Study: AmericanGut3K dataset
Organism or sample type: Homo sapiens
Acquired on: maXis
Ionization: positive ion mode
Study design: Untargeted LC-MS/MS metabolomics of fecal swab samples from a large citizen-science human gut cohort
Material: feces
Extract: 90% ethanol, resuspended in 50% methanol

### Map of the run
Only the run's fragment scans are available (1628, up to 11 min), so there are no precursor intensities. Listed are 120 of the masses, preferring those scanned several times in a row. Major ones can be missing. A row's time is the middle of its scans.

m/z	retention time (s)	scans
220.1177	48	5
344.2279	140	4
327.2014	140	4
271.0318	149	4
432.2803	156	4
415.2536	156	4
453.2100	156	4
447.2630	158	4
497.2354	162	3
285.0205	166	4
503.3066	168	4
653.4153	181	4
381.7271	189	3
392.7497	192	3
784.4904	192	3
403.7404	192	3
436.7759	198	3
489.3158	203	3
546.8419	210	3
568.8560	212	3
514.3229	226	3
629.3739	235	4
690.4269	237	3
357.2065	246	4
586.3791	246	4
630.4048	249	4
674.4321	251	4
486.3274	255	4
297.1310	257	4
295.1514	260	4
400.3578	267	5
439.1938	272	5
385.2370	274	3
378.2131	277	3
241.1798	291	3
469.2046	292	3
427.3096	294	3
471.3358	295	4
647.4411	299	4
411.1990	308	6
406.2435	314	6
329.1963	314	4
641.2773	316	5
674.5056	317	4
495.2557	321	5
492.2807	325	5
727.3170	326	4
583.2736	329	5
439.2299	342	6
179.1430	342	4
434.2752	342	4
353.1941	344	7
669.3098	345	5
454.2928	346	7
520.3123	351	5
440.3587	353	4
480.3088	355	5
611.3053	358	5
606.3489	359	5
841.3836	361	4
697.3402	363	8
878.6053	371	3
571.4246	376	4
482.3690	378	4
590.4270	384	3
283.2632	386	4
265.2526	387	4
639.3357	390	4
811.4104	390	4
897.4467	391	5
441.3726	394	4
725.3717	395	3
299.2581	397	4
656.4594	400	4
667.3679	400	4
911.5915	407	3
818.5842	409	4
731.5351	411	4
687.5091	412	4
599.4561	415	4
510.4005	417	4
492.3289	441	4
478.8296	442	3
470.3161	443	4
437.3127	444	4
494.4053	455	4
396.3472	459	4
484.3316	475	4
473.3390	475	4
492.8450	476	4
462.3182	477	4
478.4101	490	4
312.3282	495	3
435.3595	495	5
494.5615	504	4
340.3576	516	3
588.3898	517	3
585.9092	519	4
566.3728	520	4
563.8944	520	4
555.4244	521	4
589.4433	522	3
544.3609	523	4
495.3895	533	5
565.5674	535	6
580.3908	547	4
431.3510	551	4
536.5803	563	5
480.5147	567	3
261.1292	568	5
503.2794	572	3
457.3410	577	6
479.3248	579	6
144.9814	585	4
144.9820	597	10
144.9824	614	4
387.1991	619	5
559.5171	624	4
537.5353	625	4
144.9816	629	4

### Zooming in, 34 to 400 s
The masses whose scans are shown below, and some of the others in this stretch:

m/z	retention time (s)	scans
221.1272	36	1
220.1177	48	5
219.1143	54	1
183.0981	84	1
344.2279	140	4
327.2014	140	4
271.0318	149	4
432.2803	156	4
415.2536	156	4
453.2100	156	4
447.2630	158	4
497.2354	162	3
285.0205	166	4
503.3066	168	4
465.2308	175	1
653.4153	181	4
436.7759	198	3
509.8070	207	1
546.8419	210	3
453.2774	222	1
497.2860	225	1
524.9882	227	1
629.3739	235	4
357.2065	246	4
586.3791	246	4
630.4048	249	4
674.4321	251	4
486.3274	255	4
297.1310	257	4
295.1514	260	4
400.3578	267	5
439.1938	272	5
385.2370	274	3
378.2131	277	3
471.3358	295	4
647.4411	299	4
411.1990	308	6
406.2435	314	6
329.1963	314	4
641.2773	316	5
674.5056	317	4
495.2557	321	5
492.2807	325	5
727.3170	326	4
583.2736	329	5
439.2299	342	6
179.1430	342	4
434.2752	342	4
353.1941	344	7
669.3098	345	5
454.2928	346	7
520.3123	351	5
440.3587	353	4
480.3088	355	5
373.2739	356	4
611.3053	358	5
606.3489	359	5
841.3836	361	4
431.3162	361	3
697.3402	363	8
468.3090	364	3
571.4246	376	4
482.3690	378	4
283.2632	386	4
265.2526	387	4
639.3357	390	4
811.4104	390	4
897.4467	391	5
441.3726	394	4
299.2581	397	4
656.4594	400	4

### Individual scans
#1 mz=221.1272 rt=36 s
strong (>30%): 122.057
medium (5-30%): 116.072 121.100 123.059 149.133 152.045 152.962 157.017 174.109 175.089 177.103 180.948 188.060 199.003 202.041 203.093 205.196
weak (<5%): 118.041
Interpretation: Ion formula C10H18N2NaO2+; adduct and structure open. A better scan would help confirm this. Estimated probability 0.93.
Peak formulas, by exact mass: 122.057 = C5H9NNaO+ (loss of C5H9NO); 121.100 = C9H13+

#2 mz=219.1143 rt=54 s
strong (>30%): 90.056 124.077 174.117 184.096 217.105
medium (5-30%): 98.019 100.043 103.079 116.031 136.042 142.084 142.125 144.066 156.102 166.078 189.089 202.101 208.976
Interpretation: Best ion formula, uncertain: C12H15N2O2+. A better scan would help confirm this.

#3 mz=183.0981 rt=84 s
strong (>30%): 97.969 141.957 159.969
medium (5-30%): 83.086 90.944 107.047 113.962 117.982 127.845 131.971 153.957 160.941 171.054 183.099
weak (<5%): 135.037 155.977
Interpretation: Reads as inorganic or metal-containing ion. Estimated probability 0.80.

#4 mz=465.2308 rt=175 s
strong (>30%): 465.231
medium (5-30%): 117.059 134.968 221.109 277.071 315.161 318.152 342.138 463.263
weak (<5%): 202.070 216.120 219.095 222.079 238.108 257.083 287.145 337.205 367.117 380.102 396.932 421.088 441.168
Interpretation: Best ion formula, uncertain: C19H38NaO11+. This ion alone may not settle the call.

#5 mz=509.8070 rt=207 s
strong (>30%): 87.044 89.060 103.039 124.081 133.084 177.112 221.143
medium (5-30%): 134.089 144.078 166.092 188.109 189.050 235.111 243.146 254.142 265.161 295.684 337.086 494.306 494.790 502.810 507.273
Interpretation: By mass alone: 103.039 C4H7O3+, 89.060 C4H9O2+, 87.044 C4H7O2+. Often a marker: 89.060 (polyethylene glycol unit); isomers are possible.

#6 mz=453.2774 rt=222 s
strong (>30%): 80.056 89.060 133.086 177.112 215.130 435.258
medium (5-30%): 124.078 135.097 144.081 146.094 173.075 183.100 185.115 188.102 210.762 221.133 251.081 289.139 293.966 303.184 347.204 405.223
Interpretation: By mass alone: 144.081 C10H10N+, 133.086 C6H13O3+, 89.060 C4H9O2+. Often a marker: 133.086 (polyethylene glycol unit), 89.060 (polyethylene glycol unit); isomers are possible.

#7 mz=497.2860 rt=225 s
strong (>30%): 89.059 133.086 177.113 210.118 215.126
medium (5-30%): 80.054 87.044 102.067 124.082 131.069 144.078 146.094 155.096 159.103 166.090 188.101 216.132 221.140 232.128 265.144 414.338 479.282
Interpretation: By mass alone: 133.086 C6H13O3+, 89.059 C4H9O2+, 87.044 C4H7O2+. Often a marker: 133.086 (polyethylene glycol unit), 89.059 (polyethylene glycol unit); isomers are possible.

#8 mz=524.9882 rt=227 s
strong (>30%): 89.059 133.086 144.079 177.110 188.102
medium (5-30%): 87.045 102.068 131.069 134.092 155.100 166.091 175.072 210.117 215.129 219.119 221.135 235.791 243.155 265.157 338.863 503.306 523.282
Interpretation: By mass alone: 89.059 C4H9O2+, 87.045 C4H7O2+. Often a marker: 89.059 (polyethylene glycol unit); isomers are possible.

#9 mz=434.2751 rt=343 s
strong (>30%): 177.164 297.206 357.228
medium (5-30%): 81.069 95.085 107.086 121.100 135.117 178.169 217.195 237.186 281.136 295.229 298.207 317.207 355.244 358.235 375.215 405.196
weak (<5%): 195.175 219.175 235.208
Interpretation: Ion C21H40NO8+, likely [M+NH4]+ of C21H36O8; structure open. Estimated probability 0.97. Class: Carboxylic acids and derivatives.
Possible structures for C21H36O8 [M+NH4]+ (probability): [7-acetyloxy-4,4-bis(3-acetyloxypropyl)heptyl] acetate, CC(=O)OCCCC(CCCOC(C)=O)(CCCOC(C)=O)CCCOC(C)=O 7%; [(2S,3S,4R)-2,3,4-triacetyloxytridecyl] acetate, CCCCCCCCCC(OC(C)=O)C(OC(C)=O)C(COC(C)=O)OC(C)=O 5%; something else 88%
Peak formulas, by exact mass: 357.228 = C19H33O6+ (loss of C2H7NO2); 297.206 = C17H29O4+; 237.186 = C15H25O2+; 219.175 = C15H23O+; 217.195 = C16H25+; 195.175 = C13H23O+; 177.164 = C13H21+; 135.117 = C10H15+; 121.100 = C9H13+; 95.085 = C7H11+; 81.069 = C6H9+

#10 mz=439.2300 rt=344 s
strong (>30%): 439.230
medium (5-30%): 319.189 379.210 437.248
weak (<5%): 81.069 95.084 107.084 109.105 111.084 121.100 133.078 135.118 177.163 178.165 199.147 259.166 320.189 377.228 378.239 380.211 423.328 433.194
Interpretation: Comes out with scan 9, and the two masses fit one molecule, C21H36O8, as [M+NH4]+ there and [M+Na]+ here. The ion is then C21H36NaO8+.
Peak formulas, by exact mass: 439.230 = precursor; 377.228 = C20H34NaO5+ (loss of CH2O3); 259.166 = C15H24NaO2+; 199.147 = C15H19+; 177.163 = C13H21+; 121.100 = C9H13+; 95.084 = C7H11+; 81.069 = C6H9+

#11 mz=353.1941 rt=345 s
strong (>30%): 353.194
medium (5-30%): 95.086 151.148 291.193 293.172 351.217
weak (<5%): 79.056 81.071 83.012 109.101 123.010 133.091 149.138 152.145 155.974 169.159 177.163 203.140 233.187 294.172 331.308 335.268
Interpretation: Ion C17H30NaO6+, likely [M+Na]+ of C17H30O6; structure open. Estimated probability 0.95.
Possible structures for C17H30O6 [M+Na]+ (probability): (3,7-diacetyloxy-2,8-dimethylnonan-5-yl) acetate, CC(=O)OC(CC(OC(C)=O)C(C)C)CC(OC(C)=O)C(C)C 11%; 2,2-bis(acetyloxymethyl)nonyl acetate, CCCCCCCC(COC(C)=O)(COC(C)=O)COC(C)=O 11%; something else 78%
Peak formulas, by exact mass: 353.194 = precursor; 293.172 = C15H26NaO4+ (loss of C2H4O2); 291.193 = C16H28NaO3+ (loss of CH2O3); 233.187 = C14H26NaO+; 203.140 = C12H20NaO+; 177.163 = C13H21+; 169.159 = C11H21O+; 151.148 = C11H19+; 109.101 = C8H13+; 95.086 = C7H11+; 83.012 = C4H3O2+; 81.071 = C6H9+

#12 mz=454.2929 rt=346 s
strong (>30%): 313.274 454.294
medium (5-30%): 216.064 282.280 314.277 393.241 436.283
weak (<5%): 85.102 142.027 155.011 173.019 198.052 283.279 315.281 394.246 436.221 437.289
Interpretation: Fragments are those of a lysophosphatidylethanolamine. Mass fits LPE 16:0, C21H44NO7P, as [M+H]+.
Peak formulas, by exact mass: 454.294 = precursor; 436.283 = C21H43NO6P+ (loss of H2O); 393.241 = C19H38O6P+ (loss of C2H7NO); 313.274 = C19H37O3+; 282.280 = C18H36NO+; 216.064 = C5H15NO6P+

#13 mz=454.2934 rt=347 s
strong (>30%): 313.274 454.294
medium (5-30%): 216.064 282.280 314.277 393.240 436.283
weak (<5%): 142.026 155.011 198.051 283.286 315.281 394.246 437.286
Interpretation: [M+H]+ of LPE 16:0, C21H44NO7P (rule-based lipid annotation).
Peak formulas, by exact mass: 454.294 = precursor; 436.283 = C21H43NO6P+ (loss of H2O); 393.240 = C19H38O6P+ (loss of C2H7NO); 313.274 = C19H37O3+; 282.280 = C18H36NO+; 216.064 = C5H15NO6P+

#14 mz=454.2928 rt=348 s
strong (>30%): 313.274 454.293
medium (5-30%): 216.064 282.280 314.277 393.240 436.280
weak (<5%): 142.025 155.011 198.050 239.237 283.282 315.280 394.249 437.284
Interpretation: LPE 16:0, C21H44NO7P, [M+H]+; lysophosphatidylethanolamine by its class-specific fragments.
Peak formulas, by exact mass: 454.293 = precursor; 436.280 = C21H43NO6P+ (loss of H2O); 393.240 = C19H38O6P+ (loss of C2H7NO); 313.274 = C19H37O3+; 282.280 = C18H36NO+; 216.064 = C5H15NO6P+

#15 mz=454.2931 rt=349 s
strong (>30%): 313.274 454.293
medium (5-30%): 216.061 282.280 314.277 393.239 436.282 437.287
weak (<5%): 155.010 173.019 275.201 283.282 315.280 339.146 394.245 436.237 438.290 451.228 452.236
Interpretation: lysophosphatidylethanolamine; LPE 16:0; C21H44NO7P; [M+H]+.
Peak formulas, by exact mass: 454.293 = precursor; 436.282 = C21H43NO6P+ (loss of H2O); 393.239 = C19H38O6P+ (loss of C2H7NO); 313.274 = C19H37O3+; 282.280 = C18H36NO+; 216.061 = C5H15NO6P+

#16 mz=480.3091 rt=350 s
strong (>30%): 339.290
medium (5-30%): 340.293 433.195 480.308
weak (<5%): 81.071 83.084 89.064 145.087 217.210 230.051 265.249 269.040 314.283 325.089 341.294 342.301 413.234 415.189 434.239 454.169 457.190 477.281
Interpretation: [M+H]+ of LPE 18:1, C23H46NO7P (rule-based lipid annotation). The chain is known only by its carbons and double bonds.
Peak formulas, by exact mass: 480.308 = precursor; 339.290 = C21H39O3+

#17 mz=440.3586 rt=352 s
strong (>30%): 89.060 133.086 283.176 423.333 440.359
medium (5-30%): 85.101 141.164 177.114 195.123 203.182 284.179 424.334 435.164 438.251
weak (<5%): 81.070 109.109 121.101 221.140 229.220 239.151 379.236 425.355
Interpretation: Ion formula C22H50NO7+; adduct and structure open. Estimated probability 0.99. Class: Organooxygen compounds.
Peak formulas, by exact mass: 440.359 = precursor; 423.333 = C22H47O7+ (loss of NH3); 195.123 = C8H19O5+; 177.114 = C11H15NO+•; 141.164 = C10H21+; 133.086 = C6H13O3+; 89.060 = C4H9O2+; 85.101 = C6H13+; 81.070 = C6H9+

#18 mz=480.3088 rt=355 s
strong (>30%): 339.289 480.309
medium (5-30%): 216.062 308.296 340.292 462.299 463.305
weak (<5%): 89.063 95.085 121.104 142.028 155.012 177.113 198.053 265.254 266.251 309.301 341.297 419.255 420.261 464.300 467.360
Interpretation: Lipid: LPE 18:1 (C23H46NO7P, [M+H]+).
Peak formulas, by exact mass: 480.309 = precursor; 462.299 = C23H45NO6P+ (loss of H2O); 339.289 = C21H39O3+; 308.296 = C20H38NO+; 216.062 = C5H15NO6P+

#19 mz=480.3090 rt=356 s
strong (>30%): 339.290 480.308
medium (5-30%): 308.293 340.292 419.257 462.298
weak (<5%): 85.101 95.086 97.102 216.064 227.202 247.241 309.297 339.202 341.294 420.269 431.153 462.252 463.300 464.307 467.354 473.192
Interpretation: LPE 18:1, C23H46NO7P, [M+H]+; lysophosphatidylethanolamine by its class-specific fragments.
Peak formulas, by exact mass: 480.308 = precursor; 462.298 = C23H45NO6P+ (loss of H2O); 419.257 = C21H40O6P+ (loss of C2H7NO); 339.290 = C21H39O3+; 308.293 = C20H38NO+

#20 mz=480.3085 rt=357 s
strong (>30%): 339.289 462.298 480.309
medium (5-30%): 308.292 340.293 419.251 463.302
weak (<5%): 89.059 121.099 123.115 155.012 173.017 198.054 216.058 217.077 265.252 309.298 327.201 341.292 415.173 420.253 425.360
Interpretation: Fragments are those of a lysophosphatidylethanolamine. Mass fits LPE 18:1, C23H46NO7P, as [M+H]+.
Peak formulas, by exact mass: 480.309 = precursor; 462.298 = C23H45NO6P+ (loss of H2O); 339.289 = C21H39O3+

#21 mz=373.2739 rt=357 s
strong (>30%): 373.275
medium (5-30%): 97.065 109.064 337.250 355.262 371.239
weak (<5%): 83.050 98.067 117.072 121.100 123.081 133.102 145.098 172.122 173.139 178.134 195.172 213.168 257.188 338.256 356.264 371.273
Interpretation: Ion formula C24H37O3+; adduct and structure open. Estimated probability 0.97. Class: Steroids and steroid derivatives.
Possible structures for C24H36O3 [M+H]+ (probability): CC(=O)OCC(C)C1CCC2C3CCC4=CC(=O)CCC4(C)C3CCC12C 14%; CC(C1OCCO1)C1CCC2C3CCC4=CC(=O)CCC4(C)C3CCC12C 5%; CC(C)OCC(=O)C1CCC2C3CCC4=CC(=O)CCC4(C)C3CCC12C 4%; CC1OC(C)(C)OC12CCC1C3CCC4=CC(=O)CCC4(C)C3CCC12C 4%; something else 73%
Peak formulas, by exact mass: 355.262 = C24H35O2+ (loss of H2O); 257.188 = C18H25O+; 178.134 = C12H18O+•; 133.102 = C10H13+; 123.081 = C8H11O+; 109.064 = C7H9O+; 97.065 = C6H9O+; 83.050 = C5H7O+

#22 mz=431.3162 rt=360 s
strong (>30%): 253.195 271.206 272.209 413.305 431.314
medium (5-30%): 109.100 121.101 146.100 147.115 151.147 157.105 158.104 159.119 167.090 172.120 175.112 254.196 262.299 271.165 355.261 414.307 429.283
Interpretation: Ion C27H43O4+, likely [M+H]+ of C27H42O4; structure open. Estimated probability 0.93. Class: Steroids and steroid derivatives.
Peak formulas, by exact mass: 431.314 = precursor; 413.305 = C27H41O3+ (loss of H2O); 355.261 = C24H35O2+ (loss of C3H8O2); 271.206 = C19H27O+; 253.195 = C19H25+; 175.112 = C12H15O+; 151.147 = C11H19+; 147.115 = C11H15+; 121.101 = C9H13+; 109.100 = C8H13+

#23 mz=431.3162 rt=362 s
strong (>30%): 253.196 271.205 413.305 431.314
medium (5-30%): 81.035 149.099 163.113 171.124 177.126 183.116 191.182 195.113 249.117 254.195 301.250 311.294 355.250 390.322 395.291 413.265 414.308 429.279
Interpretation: Ion formula C27H43O4+; adduct and structure open. Estimated probability 0.98.
Peak formulas, by exact mass: 431.314 = precursor; 413.305 = C27H41O3+ (loss of H2O); 395.291 = C27H39O2+ (loss of 2 H2O); 311.294 = C20H39O2+; 301.250 = C21H33O+; 271.205 = C19H27O+; 253.196 = C19H25+; 183.116 = C14H15+

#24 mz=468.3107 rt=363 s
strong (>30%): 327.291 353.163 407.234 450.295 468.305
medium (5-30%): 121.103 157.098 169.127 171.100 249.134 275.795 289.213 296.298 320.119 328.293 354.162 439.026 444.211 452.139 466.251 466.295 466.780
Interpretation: Level 3: LPE 17:0 | C22H46NO7P | [M+H]+. Branching and the place of the chain on the backbone are not determined.
Peak formulas, by exact mass: 468.305 = precursor; 450.295 = C22H45NO6P+ (loss of H2O); 327.291 = C20H39O3+

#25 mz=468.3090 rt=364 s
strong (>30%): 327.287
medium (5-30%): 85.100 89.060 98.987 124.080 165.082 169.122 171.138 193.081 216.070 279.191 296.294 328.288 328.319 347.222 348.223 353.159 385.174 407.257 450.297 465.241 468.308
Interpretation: lysophosphatidylethanolamine; LPE 17:0; C22H46NO7P; [M+H]+.
Peak formulas, by exact mass: 468.308 = precursor; 450.297 = C22H45NO6P+ (loss of H2O); 407.257 = C20H40O6P+ (loss of C2H7NO); 328.319 = C20H42NO2+; 327.287 = C20H39O3+; 296.294 = C19H38NO+; 171.138 = C10H19O2+; 169.122 = C10H17O2+; 89.060 = C4H9O2+; 85.100 = C6H13+

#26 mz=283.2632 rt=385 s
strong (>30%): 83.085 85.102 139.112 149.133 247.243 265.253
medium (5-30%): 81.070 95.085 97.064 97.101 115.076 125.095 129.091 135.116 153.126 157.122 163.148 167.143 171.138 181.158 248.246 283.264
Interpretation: Ion formula C18H35O2+; adduct and structure open. Estimated probability 1.00.
Peak formulas, by exact mass: 283.264 = precursor; 265.253 = C18H33O+ (loss of H2O); 247.243 = C18H31+ (loss of 2 H2O); 181.158 = C12H21O+; 171.138 = C10H19O2+; 167.143 = C11H19O+; 157.122 = C9H17O2+; 149.133 = C11H17+; 139.112 = C9H15O+; 135.116 = C10H15+; 129.091 = C7H13O2+; 125.095 = C8H13O+; 115.076 = C6H11O2+; 97.101 = C7H13+; 97.064 = C6H9O+; 95.085 = C7H11+; 83.085 = C6H11+; 81.070 = C6H9+

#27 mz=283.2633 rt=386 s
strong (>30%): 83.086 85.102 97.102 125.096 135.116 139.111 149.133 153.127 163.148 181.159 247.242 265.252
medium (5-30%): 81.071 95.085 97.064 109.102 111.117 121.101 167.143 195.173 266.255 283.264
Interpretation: Ion formula C18H35O2+; adduct and structure open. Estimated probability 1.00.
Peak formulas, by exact mass: 283.264 = precursor; 265.252 = C18H33O+ (loss of H2O); 247.242 = C18H31+ (loss of 2 H2O); 195.173 = C13H23O+ (loss of C5H12O); 181.159 = C12H21O+; 167.143 = C11H19O+; 153.127 = C10H17O+; 149.133 = C11H17+; 139.111 = C9H15O+; 135.116 = C10H15+; 125.096 = C8H13O+; 121.101 = C9H13+; 111.117 = C8H15+; 109.102 = C8H13+; 97.102 = C7H13+; 97.064 = C6H9O+; 95.085 = C7H11+; 83.086 = C6H11+

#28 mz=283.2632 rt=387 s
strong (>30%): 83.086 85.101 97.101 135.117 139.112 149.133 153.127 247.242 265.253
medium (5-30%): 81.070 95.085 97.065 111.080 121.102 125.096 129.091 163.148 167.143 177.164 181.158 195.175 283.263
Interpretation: Ion formula C18H35O2+; adduct and structure open. Estimated probability 1.00.
Peak formulas, by exact mass: 283.263 = precursor; 265.253 = C18H33O+ (loss of H2O); 247.242 = C18H31+ (loss of 2 H2O); 195.175 = C13H23O+ (loss of C5H12O); 181.158 = C12H21O+; 167.143 = C11H19O+; 153.127 = C10H17O+; 149.133 = C11H17+; 139.112 = C9H15O+; 135.117 = C10H15+; 129.091 = C7H13O2+; 125.096 = C8H13O+; 121.102 = C9H13+; 111.080 = C7H11O+; 97.101 = C7H13+; 97.065 = C6H9O+; 95.085 = C7H11+; 85.101 = C6H13+; 83.086 = C6H11+; 81.070 = C6H9+

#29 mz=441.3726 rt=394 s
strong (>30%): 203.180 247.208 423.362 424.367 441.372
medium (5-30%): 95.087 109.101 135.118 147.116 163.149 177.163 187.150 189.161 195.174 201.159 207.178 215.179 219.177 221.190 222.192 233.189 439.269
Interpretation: Ion formula C30H49O2+; adduct and structure open. Estimated probability 1.00. Class: Prenol lipids.
Peak formulas, by exact mass: 441.372 = precursor; 423.362 = C30H47O+ (loss of H2O); 233.189 = C16H25O+; 221.190 = C15H25O+; 215.179 = C16H23+; 203.180 = C15H23+; 195.174 = C13H23O+; 177.163 = C13H21+; 147.116 = C11H15+; 109.101 = C8H13+

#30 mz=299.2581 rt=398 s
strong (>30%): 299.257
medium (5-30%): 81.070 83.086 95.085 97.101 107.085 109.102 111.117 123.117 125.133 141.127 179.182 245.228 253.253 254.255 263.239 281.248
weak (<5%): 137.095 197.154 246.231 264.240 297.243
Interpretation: Ion C18H35O3+, likely [M+H]+ of C18H34O3; structure open. Estimated probability 0.86.
Possible structures for C18H34O3 [M+H]+ (probability): 10-Oxooctadecanoic acid, CCCCCCCCC(=O)CCCCCCCCC(=O)O 26%; FA 18:1+1O, CCCCCCCCC1OC1CCCCCCCC(=O)O 5%; something else 69%
Peak formulas, by exact mass: 299.257 = precursor; 281.248 = C18H33O2+ (loss of H2O); 253.253 = C17H33O+ (loss of CH2O2); 197.154 = C12H21O2+; 141.127 = C9H17O+; 137.095 = C9H13O+; 123.117 = C9H15+; 111.117 = C8H15+; 107.085 = C8H11+; 97.101 = C7H13+; 95.085 = C7H11+; 83.086 = C6H11+; 81.070 = C6H9+

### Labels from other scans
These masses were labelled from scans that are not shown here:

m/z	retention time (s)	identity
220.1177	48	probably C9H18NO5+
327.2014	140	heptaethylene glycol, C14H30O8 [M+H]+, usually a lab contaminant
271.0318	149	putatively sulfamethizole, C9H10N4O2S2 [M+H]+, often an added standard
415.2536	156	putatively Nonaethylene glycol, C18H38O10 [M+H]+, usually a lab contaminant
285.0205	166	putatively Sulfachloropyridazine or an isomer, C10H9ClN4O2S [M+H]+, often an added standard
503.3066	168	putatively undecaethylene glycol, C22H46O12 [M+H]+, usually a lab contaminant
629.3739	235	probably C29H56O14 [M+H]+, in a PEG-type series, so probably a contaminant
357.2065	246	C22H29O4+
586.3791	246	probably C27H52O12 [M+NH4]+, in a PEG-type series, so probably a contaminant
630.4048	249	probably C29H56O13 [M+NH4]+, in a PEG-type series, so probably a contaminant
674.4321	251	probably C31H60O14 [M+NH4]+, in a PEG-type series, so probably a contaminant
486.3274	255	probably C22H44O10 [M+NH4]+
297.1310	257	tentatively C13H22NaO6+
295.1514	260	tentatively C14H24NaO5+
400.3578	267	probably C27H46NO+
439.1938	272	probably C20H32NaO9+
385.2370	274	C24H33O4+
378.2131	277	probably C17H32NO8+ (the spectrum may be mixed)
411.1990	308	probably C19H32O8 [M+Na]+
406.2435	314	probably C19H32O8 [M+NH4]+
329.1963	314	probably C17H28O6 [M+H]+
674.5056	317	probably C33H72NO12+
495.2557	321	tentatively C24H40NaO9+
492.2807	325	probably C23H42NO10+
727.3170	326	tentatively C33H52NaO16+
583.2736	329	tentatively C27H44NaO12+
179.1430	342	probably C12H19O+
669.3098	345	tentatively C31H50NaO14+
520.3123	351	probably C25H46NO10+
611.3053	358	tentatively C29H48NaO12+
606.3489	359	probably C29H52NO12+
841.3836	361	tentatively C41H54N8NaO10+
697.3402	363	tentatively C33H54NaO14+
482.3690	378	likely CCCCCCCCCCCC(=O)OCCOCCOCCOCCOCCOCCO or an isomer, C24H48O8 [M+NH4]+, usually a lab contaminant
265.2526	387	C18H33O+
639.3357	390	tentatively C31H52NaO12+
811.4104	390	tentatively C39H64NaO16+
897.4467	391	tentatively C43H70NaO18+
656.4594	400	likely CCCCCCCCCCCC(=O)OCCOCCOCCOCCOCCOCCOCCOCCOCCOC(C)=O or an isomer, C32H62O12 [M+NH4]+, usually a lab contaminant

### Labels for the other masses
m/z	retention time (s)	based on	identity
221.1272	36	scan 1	probably C10H18N2NaO2+
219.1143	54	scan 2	tentatively C12H15N2O2+
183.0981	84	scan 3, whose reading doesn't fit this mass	unassigned
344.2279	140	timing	probably [M+NH4]+ of the molecule that gives 327.2014 (heptaethylene glycol), usually a lab contaminant
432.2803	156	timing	probably [M+NH4]+ of the molecule that gives 415.2536 (putatively Nonaethylene glycol), usually a lab contaminant
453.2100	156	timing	probably [M+K]+ of the molecule that gives 415.2536 (putatively Nonaethylene glycol), usually a lab contaminant
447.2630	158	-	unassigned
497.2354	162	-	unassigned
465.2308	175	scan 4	tentatively C19H38NaO11+
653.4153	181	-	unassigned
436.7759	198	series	probably a PEG-type polymer or detergent, in a series with steps of C2H4O
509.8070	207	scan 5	unassigned
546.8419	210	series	probably a PEG-type polymer or detergent, in a series with steps of C2H4O
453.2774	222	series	probably a PEG-type polymer or detergent, in a series with steps of C2H4O
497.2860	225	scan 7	unassigned
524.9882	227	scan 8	unassigned
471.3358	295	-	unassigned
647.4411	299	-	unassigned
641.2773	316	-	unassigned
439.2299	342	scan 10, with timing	probably [M+Na]+ of the molecule that gives 434.2752 (C21H36O8)
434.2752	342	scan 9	probably C21H36O8 [M+NH4]+
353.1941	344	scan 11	probably C17H30O6 [M+Na]+
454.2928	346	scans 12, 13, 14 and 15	LPE 16:0, C21H44NO7P [M+H]+
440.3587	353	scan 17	C22H50NO7+
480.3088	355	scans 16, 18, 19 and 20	LPE 18:1, C23H46NO7P [M+H]+
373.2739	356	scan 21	C24H37O3+
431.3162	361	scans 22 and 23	probably C27H42O4 [M+H]+
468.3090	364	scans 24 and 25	LPE 17:0, C22H46NO7P [M+H]+
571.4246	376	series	probably a PEG-type polymer or detergent, in a series with steps of C2H4O
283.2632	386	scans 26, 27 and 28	C18H35O2+
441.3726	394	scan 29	C30H49O2+
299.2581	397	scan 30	probably C18H34O3 [M+H]+

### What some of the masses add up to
- At 140 s, 2 masses probably come from one molecule, heptaethylene glycol (C14H30O8), usually a lab contaminant: 327.2014 [M+H]+ and 344.2279 [M+NH4]+.
- At 156 s, 3 masses probably come from one molecule, putatively Nonaethylene glycol (C18H38O10), usually a lab contaminant: 415.2536 [M+H]+, 432.2803 [M+NH4]+ and 453.2100 [M+K]+.
- At 342 s, 2 masses probably come from one molecule, C21H36O8: 434.2752 [M+NH4]+ and 439.2299 [M+Na]+.